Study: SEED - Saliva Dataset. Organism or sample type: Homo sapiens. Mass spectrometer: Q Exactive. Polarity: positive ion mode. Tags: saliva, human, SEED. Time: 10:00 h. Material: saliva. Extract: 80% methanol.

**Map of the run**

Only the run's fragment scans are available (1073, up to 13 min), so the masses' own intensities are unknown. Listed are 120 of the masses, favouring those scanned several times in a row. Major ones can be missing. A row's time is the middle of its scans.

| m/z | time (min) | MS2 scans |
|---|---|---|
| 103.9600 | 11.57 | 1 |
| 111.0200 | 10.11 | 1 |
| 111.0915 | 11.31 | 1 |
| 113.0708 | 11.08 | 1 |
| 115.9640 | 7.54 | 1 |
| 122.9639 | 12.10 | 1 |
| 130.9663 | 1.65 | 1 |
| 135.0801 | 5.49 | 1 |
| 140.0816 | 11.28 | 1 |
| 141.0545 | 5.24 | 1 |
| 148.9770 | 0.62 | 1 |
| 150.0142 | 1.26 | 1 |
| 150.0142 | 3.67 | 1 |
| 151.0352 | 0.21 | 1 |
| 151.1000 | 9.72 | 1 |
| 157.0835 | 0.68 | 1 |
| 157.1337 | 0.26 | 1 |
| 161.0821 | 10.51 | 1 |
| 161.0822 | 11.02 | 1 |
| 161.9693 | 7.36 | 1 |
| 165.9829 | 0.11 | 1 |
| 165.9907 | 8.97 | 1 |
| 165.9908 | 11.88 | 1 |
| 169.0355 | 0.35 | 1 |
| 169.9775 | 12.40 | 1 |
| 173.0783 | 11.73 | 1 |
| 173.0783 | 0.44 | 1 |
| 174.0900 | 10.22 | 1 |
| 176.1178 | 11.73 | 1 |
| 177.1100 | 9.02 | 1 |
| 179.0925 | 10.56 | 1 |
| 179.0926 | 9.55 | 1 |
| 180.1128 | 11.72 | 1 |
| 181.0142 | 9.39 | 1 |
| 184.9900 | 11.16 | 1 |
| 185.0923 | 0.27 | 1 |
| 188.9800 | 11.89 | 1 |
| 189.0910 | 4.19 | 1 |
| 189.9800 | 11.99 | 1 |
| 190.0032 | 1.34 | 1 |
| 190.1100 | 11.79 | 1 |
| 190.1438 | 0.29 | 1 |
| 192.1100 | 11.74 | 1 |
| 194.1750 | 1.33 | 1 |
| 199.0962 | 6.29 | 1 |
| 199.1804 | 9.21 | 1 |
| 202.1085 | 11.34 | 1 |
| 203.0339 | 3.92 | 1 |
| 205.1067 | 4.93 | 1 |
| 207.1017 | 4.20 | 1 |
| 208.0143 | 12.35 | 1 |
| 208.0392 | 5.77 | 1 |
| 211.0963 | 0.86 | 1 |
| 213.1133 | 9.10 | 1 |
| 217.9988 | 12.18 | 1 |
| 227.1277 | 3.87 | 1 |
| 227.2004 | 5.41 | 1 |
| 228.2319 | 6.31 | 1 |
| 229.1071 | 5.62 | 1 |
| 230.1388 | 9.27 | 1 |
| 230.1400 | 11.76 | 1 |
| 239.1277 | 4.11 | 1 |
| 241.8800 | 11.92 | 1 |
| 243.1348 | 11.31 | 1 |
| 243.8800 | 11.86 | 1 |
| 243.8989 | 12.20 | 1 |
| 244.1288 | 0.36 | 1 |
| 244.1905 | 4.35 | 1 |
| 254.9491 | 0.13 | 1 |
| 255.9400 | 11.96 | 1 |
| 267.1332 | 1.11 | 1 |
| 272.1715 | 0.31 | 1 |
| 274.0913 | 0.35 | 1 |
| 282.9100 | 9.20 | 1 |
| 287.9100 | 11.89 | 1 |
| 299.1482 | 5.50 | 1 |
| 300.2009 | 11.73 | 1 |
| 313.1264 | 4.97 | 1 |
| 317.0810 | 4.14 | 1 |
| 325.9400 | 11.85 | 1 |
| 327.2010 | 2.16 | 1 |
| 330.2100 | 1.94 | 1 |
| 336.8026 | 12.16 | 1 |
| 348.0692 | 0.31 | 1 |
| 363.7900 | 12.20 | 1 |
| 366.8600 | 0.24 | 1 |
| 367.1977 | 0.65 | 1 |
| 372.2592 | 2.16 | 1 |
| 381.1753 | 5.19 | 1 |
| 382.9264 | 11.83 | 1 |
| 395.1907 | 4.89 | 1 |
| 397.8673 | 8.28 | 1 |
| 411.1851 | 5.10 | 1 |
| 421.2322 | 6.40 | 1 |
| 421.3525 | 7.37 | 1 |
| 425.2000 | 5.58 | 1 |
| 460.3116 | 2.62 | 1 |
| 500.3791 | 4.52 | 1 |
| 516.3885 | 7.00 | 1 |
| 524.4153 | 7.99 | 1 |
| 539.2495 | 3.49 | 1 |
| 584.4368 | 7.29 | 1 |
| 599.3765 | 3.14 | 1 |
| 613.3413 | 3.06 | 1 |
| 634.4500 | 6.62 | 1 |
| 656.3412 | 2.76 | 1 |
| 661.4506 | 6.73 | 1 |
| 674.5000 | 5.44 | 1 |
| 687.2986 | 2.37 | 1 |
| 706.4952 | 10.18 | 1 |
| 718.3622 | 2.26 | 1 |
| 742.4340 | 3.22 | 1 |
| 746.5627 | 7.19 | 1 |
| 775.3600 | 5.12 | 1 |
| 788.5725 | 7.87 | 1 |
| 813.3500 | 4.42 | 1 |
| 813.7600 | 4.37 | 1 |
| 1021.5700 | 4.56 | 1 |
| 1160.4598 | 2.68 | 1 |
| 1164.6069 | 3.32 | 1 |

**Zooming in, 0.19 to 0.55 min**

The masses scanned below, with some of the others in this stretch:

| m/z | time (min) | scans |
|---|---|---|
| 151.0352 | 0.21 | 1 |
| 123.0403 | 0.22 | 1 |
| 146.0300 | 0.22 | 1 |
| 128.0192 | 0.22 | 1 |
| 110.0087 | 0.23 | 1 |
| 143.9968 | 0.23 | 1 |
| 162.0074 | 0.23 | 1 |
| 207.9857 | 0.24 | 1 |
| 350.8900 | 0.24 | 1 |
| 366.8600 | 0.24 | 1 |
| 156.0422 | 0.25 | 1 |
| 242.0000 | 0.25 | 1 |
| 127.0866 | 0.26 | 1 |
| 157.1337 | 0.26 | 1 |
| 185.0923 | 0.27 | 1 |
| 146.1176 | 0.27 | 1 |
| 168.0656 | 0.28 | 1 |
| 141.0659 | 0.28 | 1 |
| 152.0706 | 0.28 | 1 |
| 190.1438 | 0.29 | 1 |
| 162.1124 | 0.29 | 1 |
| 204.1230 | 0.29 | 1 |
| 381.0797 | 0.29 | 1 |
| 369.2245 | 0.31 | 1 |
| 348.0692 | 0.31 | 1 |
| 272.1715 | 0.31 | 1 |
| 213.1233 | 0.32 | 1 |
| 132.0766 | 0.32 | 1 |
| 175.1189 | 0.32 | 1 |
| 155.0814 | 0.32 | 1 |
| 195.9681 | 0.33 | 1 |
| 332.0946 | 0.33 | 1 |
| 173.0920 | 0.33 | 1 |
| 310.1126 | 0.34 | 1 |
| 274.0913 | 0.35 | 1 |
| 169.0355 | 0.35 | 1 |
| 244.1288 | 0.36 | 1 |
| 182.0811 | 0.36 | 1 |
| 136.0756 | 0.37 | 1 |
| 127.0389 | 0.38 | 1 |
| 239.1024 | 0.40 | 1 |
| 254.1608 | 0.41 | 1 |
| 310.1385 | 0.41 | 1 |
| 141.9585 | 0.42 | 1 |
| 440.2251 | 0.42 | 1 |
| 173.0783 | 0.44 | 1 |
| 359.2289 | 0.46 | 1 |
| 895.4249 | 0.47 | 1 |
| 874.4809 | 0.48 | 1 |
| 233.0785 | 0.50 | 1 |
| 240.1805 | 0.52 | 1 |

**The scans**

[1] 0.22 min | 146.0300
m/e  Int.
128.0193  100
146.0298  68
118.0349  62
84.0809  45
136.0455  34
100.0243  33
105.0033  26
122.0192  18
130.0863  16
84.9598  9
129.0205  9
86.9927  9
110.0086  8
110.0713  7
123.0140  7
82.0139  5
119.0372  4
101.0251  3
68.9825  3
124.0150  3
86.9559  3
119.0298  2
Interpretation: Likely magnesium adduct ion: MgC3H8NO4+.

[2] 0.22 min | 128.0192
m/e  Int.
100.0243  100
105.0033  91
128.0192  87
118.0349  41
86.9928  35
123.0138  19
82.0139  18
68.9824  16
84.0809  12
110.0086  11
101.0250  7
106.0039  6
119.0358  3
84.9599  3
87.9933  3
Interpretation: Likely magnesium adduct ion: MgC3H6NO3+.

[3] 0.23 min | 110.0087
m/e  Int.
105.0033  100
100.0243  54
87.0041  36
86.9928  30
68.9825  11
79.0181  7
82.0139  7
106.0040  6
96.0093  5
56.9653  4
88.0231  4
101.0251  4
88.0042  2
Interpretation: Likely magnesium adduct ion: MgC3H4NO2+.

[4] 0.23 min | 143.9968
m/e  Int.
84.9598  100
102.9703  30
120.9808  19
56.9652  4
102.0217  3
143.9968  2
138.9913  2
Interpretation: Likely calcium adduct ion: CaC4H5N2Na+.

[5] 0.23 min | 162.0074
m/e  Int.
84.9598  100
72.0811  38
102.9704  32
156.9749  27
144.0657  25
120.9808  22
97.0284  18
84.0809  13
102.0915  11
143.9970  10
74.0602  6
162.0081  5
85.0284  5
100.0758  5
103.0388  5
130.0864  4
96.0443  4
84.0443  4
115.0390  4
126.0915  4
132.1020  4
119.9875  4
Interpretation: Low-mass fragments fit 85.0284 C4H5O2+.

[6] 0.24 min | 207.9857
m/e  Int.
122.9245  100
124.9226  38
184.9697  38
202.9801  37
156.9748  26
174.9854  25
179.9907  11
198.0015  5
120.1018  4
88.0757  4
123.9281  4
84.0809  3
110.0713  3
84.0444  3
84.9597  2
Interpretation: Likely inorganic or metal-containing ion.

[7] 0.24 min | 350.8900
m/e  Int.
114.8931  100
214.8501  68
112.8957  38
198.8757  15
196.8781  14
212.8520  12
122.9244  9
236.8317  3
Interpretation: Likely inorganic or metal-containing ion.

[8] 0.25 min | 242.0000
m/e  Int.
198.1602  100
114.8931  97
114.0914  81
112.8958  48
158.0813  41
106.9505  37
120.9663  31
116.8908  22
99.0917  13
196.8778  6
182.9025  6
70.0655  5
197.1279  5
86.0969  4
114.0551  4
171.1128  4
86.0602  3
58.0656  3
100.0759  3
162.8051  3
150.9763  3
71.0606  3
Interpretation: Likely inorganic or metal-containing ion. A better scan would help confirm this.

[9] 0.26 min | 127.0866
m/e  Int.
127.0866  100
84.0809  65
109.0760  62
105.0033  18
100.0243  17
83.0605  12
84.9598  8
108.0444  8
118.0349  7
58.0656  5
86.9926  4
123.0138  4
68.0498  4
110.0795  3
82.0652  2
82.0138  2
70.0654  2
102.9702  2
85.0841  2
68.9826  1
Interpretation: Ion C6H11N2O+, likely [M+H]+ of C6H10N2O; structure open.
Peaks: m/z 58.0656 C3H8N+ | m/z 68.0498 C4H6N+ | m/z 83.0605 C4H7N2+ | m/z 84.0809 C5H10N+ | m/z 109.0760 C6H9N2+ | m/z 127.0866 C6H11N2O+ precursor

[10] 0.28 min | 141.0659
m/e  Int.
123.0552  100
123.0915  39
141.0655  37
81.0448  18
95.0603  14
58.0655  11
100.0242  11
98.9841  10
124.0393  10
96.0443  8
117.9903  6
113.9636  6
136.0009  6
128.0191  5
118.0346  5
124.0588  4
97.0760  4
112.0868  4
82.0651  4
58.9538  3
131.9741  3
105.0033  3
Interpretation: [M+H]+ of C6H8N2O2; best candidate, uncertain: imidazole propionate, O=C(O)CCc1c[nH]cn1. A better scan would help confirm this.
Peaks: m/z 58.0655 C3H8N+ | m/z 81.0448 C4H5N2+ | m/z 95.0603 C5H7N2+ | m/z 96.0443 C5H6NO+ | m/z 123.0552 C6H7N2O+ | m/z 124.0393 C6H6NO2+ | m/z 141.0655 C6H9N2O2+ precursor
Ranked candidates for C6H8N2O2 [M+H]+: imidazole propionate, O=C(O)CCc1c[nH]cn1, p=0.63 | 2-(2-methylimidazol-2-yl)acetic acid, CC1(CC(=O)O)N=CC=N1, p=0.14 | 2-(1,2-dihydropyrazin-2-yl)acetic acid, O=C(O)CC1C=NC=CN1, p=0.07 | 2-(1,2-dihydropyrimidin-2-yl)acetic acid, O=C(O)CC1N=CC=CN1, p=0.04 | other, p=0.12

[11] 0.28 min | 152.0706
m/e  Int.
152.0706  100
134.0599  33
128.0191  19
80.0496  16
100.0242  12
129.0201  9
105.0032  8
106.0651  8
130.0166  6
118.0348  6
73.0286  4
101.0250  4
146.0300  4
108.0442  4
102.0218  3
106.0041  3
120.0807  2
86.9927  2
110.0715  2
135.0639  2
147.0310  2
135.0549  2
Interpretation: Ion C8H10NO2+, likely [M+H]+ of C8H9NO2; structure open.
Peaks: m/z 73.0286 C3H5O2+ | m/z 80.0496 C5H6N+ | m/z 106.0651 C7H8N+ | m/z 108.0442 C6H6NO+ | m/z 134.0599 C8H8NO+ | m/z 152.0706 C8H10NO2+ precursor

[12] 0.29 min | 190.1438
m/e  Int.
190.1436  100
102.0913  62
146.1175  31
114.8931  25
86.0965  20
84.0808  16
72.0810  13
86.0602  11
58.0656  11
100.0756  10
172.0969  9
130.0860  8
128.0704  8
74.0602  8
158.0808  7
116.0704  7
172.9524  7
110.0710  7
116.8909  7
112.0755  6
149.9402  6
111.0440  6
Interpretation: Ion C9H20NO3+, likely [M+H]+ of C9H19NO3; structure open.
Peaks: m/z 58.0656 C3H8N+ | m/z 72.0810 C4H10N+ | m/z 74.0602 C3H8NO+ | m/z 84.0808 C5H10N+ | m/z 86.0602 C4H8NO+ | m/z 86.0965 C5H12N+ | m/z 100.0756 C5H10NO+ | m/z 102.0913 C5H12NO+ | m/z 112.0755 C6H10NO+ | m/z 116.0704 C5H10NO2+ | m/z 128.0704 C6H10NO2+ | m/z 130.0860 C6H12NO2+ | m/z 146.1175 C7H16NO2+ | m/z 190.1436 C9H20NO3+ precursor

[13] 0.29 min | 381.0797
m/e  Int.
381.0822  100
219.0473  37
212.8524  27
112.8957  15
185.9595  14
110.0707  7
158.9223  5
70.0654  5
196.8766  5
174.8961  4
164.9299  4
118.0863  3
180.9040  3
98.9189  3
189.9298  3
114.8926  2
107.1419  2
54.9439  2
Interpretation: Likely inorganic or metal-containing ion. A better scan would help confirm this.

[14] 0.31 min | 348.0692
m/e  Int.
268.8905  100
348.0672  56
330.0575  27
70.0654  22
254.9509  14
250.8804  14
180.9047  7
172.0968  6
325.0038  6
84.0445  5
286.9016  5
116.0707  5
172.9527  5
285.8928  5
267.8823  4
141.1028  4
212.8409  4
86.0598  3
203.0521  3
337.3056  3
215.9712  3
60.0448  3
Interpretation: Losses from the precursor: H2O to 330.0575. Low-mass fragments fit 84.0445 C4H6NO+, 70.0654 C4H8N+.

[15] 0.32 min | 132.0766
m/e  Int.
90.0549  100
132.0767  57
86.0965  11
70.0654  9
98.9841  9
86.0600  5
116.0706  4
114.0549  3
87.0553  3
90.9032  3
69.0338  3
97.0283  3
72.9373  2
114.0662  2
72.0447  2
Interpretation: [M+H]+ of C4H9N3O2, probably Creatine, CN(CC(=O)O)C(=N)N. Likely class: Carboxylic acids and derivatives.
Peaks: m/z 90.0549 C3H8NO2+ | m/z 132.0767 C4H10N3O2+ precursor
Ranked candidates for C4H9N3O2 [M+H]+: Creatine, CN(CC(=O)O)C(=N)N, p=0.87 | other, p=0.13

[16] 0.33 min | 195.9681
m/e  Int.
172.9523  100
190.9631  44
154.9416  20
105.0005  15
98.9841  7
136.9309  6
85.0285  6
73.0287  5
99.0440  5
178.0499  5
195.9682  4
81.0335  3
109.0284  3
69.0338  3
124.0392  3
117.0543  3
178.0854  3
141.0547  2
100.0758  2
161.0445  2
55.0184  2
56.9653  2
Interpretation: Likely inorganic or metal-containing ion. A better scan would help confirm this.

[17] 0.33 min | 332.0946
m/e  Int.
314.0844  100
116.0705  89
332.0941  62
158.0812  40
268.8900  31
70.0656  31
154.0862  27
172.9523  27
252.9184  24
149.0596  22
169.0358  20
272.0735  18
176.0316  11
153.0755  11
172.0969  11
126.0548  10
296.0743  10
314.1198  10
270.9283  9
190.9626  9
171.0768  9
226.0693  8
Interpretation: [M+Na]+ of C11H19NO9; a weak lead is N-acetylneuraminate, CC(=O)NC1C(O)CC(O)(C(=O)O)OC1C(O)C(O)CO or something close to it.
Peaks: m/z 70.0656 C4H8N+ | m/z 116.0705 C5H10NO2+ | m/z 126.0548 C6H8NO2+ | m/z 149.0596 C9H9O2+ | m/z 153.0755 C5H13O5+ | m/z 154.0862 C8H12NO2+ | m/z 158.0812 C7H12NO3+ | m/z 172.0969 C8H14NO3+ | m/z 226.0693 C8H13NNaO5+ | m/z 272.0735 C9H15NNaO7+ | m/z 314.0844 C11H17NNaO8+ | m/z 332.0941 C11H19NNaO9+ precursor
Ranked candidates for C11H19NO9 [M+Na]+: N-acetylneuraminate, CC(=O)NC1C(O)CC(O)(C(=O)O)OC1C(O)C(O)CO, p=0.14 | Aceneuramic acid, CC(=O)NC(C(O)CC(=O)C(=O)O)C(O)C(O)C(O)CO, p=0.06 | CC(=O)N(O)C1C(O)CC(O)(C(=O)O)OC1CC(O)CO, p=0.03 | other, p=0.77

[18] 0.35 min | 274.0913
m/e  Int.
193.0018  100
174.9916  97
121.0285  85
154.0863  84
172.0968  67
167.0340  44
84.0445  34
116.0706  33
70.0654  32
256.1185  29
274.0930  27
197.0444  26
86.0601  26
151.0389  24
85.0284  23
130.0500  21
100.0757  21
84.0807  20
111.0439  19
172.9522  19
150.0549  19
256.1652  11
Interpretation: Best ion formula, uncertain: C11H16NO7+.
Peaks: m/z 70.0654 C4H8N+ | m/z 84.0445 C4H6NO+ | m/z 84.0807 C5H10N+ | m/z 85.0284 C4H5O2+ | m/z 86.0601 C4H8NO+ | m/z 100.0757 C5H10NO+ | m/z 111.0439 C6H7O2+ | m/z 116.0706 C5H10NO2+ | m/z 121.0285 C7H5O2+ | m/z 130.0500 C5H8NO3+ | m/z 150.0549 C8H8NO2+ | m/z 151.0389 C8H7O3+ | m/z 154.0863 C8H12NO2+ | m/z 167.0340 C8H7O4+ | m/z 172.0968 C8H14NO3+ | m/z 197.0444 C9H9O5+ | m/z 274.0930 C11H16NO7+ precursor

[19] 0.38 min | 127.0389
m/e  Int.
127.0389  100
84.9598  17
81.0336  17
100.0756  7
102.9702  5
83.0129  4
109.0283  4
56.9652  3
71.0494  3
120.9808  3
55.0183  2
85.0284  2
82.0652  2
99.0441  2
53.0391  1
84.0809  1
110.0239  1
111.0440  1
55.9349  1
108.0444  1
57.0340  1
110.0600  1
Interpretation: The ion is C6H7O3+.

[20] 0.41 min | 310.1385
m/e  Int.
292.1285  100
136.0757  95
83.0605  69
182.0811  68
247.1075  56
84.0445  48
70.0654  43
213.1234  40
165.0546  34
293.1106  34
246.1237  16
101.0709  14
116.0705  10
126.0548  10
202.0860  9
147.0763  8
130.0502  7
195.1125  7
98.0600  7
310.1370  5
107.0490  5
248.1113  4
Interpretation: [M+H]+ of C14H19N3O5; probably Gln-Tyr, NC(=O)CCC(N)C(=O)NC(Cc1ccc(O)cc1)C(=O)O or a near isomer. Likely class: Carboxylic acids and derivatives.
Peaks: m/z 70.0654 C4H8N+ | m/z 83.0605 C4H7N2+ | m/z 84.0445 C4H6NO+ | m/z 98.0600 C5H8NO+ | m/z 101.0709 C4H9N2O+ | m/z 107.0490 C7H7O+ | m/z 116.0705 C5H10NO2+ | m/z 126.0548 C6H8NO2+ | m/z 130.0502 C5H8NO3+ | m/z 136.0757 C8H10NO+ | m/z 147.0763 C5H11N2O3+ | m/z 165.0546 C9H9O3+ | m/z 182.0811 C9H12NO3+ | m/z 195.1125 C10H15N2O2+ | m/z 202.0860 C12H12NO2+ | m/z 213.1234 C10H17N2O3+ | m/z 246.1237 C13H16N3O2+ | m/z 247.1075 C13H15N2O3+ | m/z 292.1285 C14H18N3O4+ | m/z 310.1370 C14H20N3O5+ precursor

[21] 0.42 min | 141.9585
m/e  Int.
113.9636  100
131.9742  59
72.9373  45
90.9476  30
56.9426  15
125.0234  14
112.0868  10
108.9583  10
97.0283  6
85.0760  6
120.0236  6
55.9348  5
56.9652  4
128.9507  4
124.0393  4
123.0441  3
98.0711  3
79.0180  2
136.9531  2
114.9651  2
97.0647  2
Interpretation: Likely inorganic or metal-containing ion.

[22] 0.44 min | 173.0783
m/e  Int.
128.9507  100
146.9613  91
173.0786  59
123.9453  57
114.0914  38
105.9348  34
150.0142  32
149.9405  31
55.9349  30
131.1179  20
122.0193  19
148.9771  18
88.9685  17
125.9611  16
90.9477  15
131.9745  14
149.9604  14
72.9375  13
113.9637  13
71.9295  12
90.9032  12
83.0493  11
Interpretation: Likely inorganic or metal-containing ion. A better scan would help confirm this.

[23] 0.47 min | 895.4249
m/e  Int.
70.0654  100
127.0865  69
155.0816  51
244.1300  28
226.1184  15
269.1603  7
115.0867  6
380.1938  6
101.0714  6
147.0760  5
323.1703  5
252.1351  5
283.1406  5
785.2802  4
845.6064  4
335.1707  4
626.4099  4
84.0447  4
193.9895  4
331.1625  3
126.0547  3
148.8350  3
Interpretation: Best ion formula, uncertain: C37H59N12O14+.
Peaks: m/z 70.0654 C4H8N+ | m/z 101.0714 C4H9N2O+ | m/z 115.0867 C5H11N2O+ | m/z 127.0865 C6H11N2O+ | m/z 147.0760 C5H11N2O3+ | m/z 155.0816 C7H11N2O2+ | m/z 226.1184 C10H16N3O3+ | m/z 252.1351 C12H18N3O3+

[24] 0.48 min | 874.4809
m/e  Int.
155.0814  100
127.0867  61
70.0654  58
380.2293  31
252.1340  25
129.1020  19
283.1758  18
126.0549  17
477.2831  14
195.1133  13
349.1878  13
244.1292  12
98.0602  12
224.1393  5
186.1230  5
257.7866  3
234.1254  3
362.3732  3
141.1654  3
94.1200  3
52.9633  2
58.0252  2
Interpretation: Ion C40H64N11O11+, likely [M+H]+ of C40H63N11O11; structure open. Likely class: Polypeptides.
Peaks: m/z 70.0654 C4H8N+ | m/z 98.0602 C5H8NO+ | m/z 126.0549 C6H8NO2+ | m/z 127.0867 C6H11N2O+ | m/z 129.1020 C6H13N2O+ | m/z 155.0814 C7H11N2O2+ | m/z 186.1230 C8H16N3O2+ | m/z 195.1133 C10H15N2O2+ | m/z 224.1393 C11H18N3O2+ | m/z 252.1340 C12H18N3O3+
Ranked candidates for C40H63N11O11 [M+H]+: NCCCCC(NC(=O)CNC(=O)C1CCCN1C(=O)C1CCCN1C(=O)C1CCCN1C(=O)C1CCCN1C(=O)CN)C(=O)N1CCCC1C(=O)NC(CCC(N)=O)C(=O)O (in silico), p=0.14 | other, p=0.86

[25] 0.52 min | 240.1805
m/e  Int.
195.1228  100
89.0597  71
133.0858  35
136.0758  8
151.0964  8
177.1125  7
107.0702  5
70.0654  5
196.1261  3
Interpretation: [M+NH4]+ of C10H22O5, probably 3,6,9,12-Tetraoxatetradecan-1-ol, CCOCCOCCOCCOCCO. Likely class: Organooxygen compounds.
Peaks: m/z 89.0597 C4H9O2+ | m/z 107.0702 C4H11O3+ | m/z 151.0964 C6H15O4+ | m/z 177.1125 C8H17O4+ | m/z 195.1228 C8H19O5+
Ranked candidates for C10H22O5 [M+NH4]+: 3,6,9,12-Tetraoxatetradecan-1-ol, CCOCCOCCOCCOCCO, p=0.72 | other, p=0.28

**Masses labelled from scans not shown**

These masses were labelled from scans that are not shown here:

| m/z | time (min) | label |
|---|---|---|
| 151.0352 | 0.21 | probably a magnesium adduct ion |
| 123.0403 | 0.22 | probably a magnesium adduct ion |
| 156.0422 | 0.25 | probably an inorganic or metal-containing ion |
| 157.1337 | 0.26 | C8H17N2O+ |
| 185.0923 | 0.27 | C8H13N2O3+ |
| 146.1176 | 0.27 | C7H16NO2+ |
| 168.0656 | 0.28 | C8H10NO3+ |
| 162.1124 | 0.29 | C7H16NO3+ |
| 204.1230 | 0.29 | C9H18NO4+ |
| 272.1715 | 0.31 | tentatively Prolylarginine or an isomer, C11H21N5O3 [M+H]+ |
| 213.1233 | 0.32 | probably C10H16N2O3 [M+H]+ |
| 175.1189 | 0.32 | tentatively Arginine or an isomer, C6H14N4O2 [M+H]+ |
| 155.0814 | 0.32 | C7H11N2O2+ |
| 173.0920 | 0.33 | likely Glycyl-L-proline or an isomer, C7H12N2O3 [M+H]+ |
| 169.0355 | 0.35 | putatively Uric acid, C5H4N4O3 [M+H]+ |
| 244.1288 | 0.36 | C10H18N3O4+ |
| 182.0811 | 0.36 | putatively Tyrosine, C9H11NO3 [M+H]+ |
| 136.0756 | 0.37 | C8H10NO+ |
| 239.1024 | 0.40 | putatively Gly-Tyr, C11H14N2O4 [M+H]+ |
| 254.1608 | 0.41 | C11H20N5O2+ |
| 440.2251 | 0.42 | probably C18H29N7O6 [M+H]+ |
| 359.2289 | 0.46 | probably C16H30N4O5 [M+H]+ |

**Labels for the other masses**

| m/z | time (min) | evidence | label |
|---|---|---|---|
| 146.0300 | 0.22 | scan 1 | probably a magnesium adduct ion |
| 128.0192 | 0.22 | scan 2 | probably a magnesium adduct ion |
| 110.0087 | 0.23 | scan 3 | probably a magnesium adduct ion |
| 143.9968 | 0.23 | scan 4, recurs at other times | probably a calcium adduct ion (perhaps background, or a peak's tail) |
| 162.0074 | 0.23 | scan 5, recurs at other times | unknown (perhaps background, or a peak's tail) |
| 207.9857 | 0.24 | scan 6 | probably an inorganic or metal-containing ion |
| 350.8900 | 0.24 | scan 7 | probably an inorganic or metal-containing ion |
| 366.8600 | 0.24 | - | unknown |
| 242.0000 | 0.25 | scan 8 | probably an inorganic or metal-containing ion |
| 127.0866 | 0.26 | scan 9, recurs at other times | probably C6H10N2O [M+H]+ (perhaps background, or a peak's tail) |
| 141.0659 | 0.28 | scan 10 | tentatively imidazole propionate, C6H8N2O2 [M+H]+ |
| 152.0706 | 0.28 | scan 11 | probably C8H9NO2 [M+H]+ |
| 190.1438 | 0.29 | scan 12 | probably C9H19NO3 [M+H]+ |
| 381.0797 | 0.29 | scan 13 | probably an inorganic or metal-containing ion |
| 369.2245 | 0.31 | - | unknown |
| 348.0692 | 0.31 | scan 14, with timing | probably [M+K]+ of the molecule that gives 332.0946 (tentatively N-acetylneuraminate or an isomer) |
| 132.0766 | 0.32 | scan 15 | likely Creatine, C4H9N3O2 [M+H]+ |
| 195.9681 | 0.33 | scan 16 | probably an inorganic or metal-containing ion |
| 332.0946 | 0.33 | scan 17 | tentatively N-acetylneuraminate or an isomer, C11H19NO9 [M+Na]+ |
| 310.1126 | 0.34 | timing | probably [M+H]+ of the molecule that gives 332.0946 (tentatively N-acetylneuraminate or an isomer) |
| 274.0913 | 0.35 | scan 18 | tentatively C11H16NO7+ |
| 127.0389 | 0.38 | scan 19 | probably C6H7O3+ |
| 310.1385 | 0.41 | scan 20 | likely Gln-Tyr or an isomer, C14H19N3O5 [M+H]+ |
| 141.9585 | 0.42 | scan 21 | probably an inorganic or metal-containing ion |
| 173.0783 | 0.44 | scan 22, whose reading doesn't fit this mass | unknown |
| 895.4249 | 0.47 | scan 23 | tentatively C37H59N12O14+ |
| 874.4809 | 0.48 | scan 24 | probably C40H63N11O11 [M+H]+ |
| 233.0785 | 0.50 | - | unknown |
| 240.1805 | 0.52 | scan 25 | likely 3,6,9,12-Tetraoxatetradecan-1-ol, C10H22O5 [M+NH4]+, usually a lab contaminant |

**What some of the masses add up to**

- At 0.33 min, 3 masses probably come from one molecule, tentatively N-acetylneuraminate or an isomer (C11H19NO9): 332.0946 [M+Na]+, 310.1126 [M+H]+ and 348.0692 [M+K]+.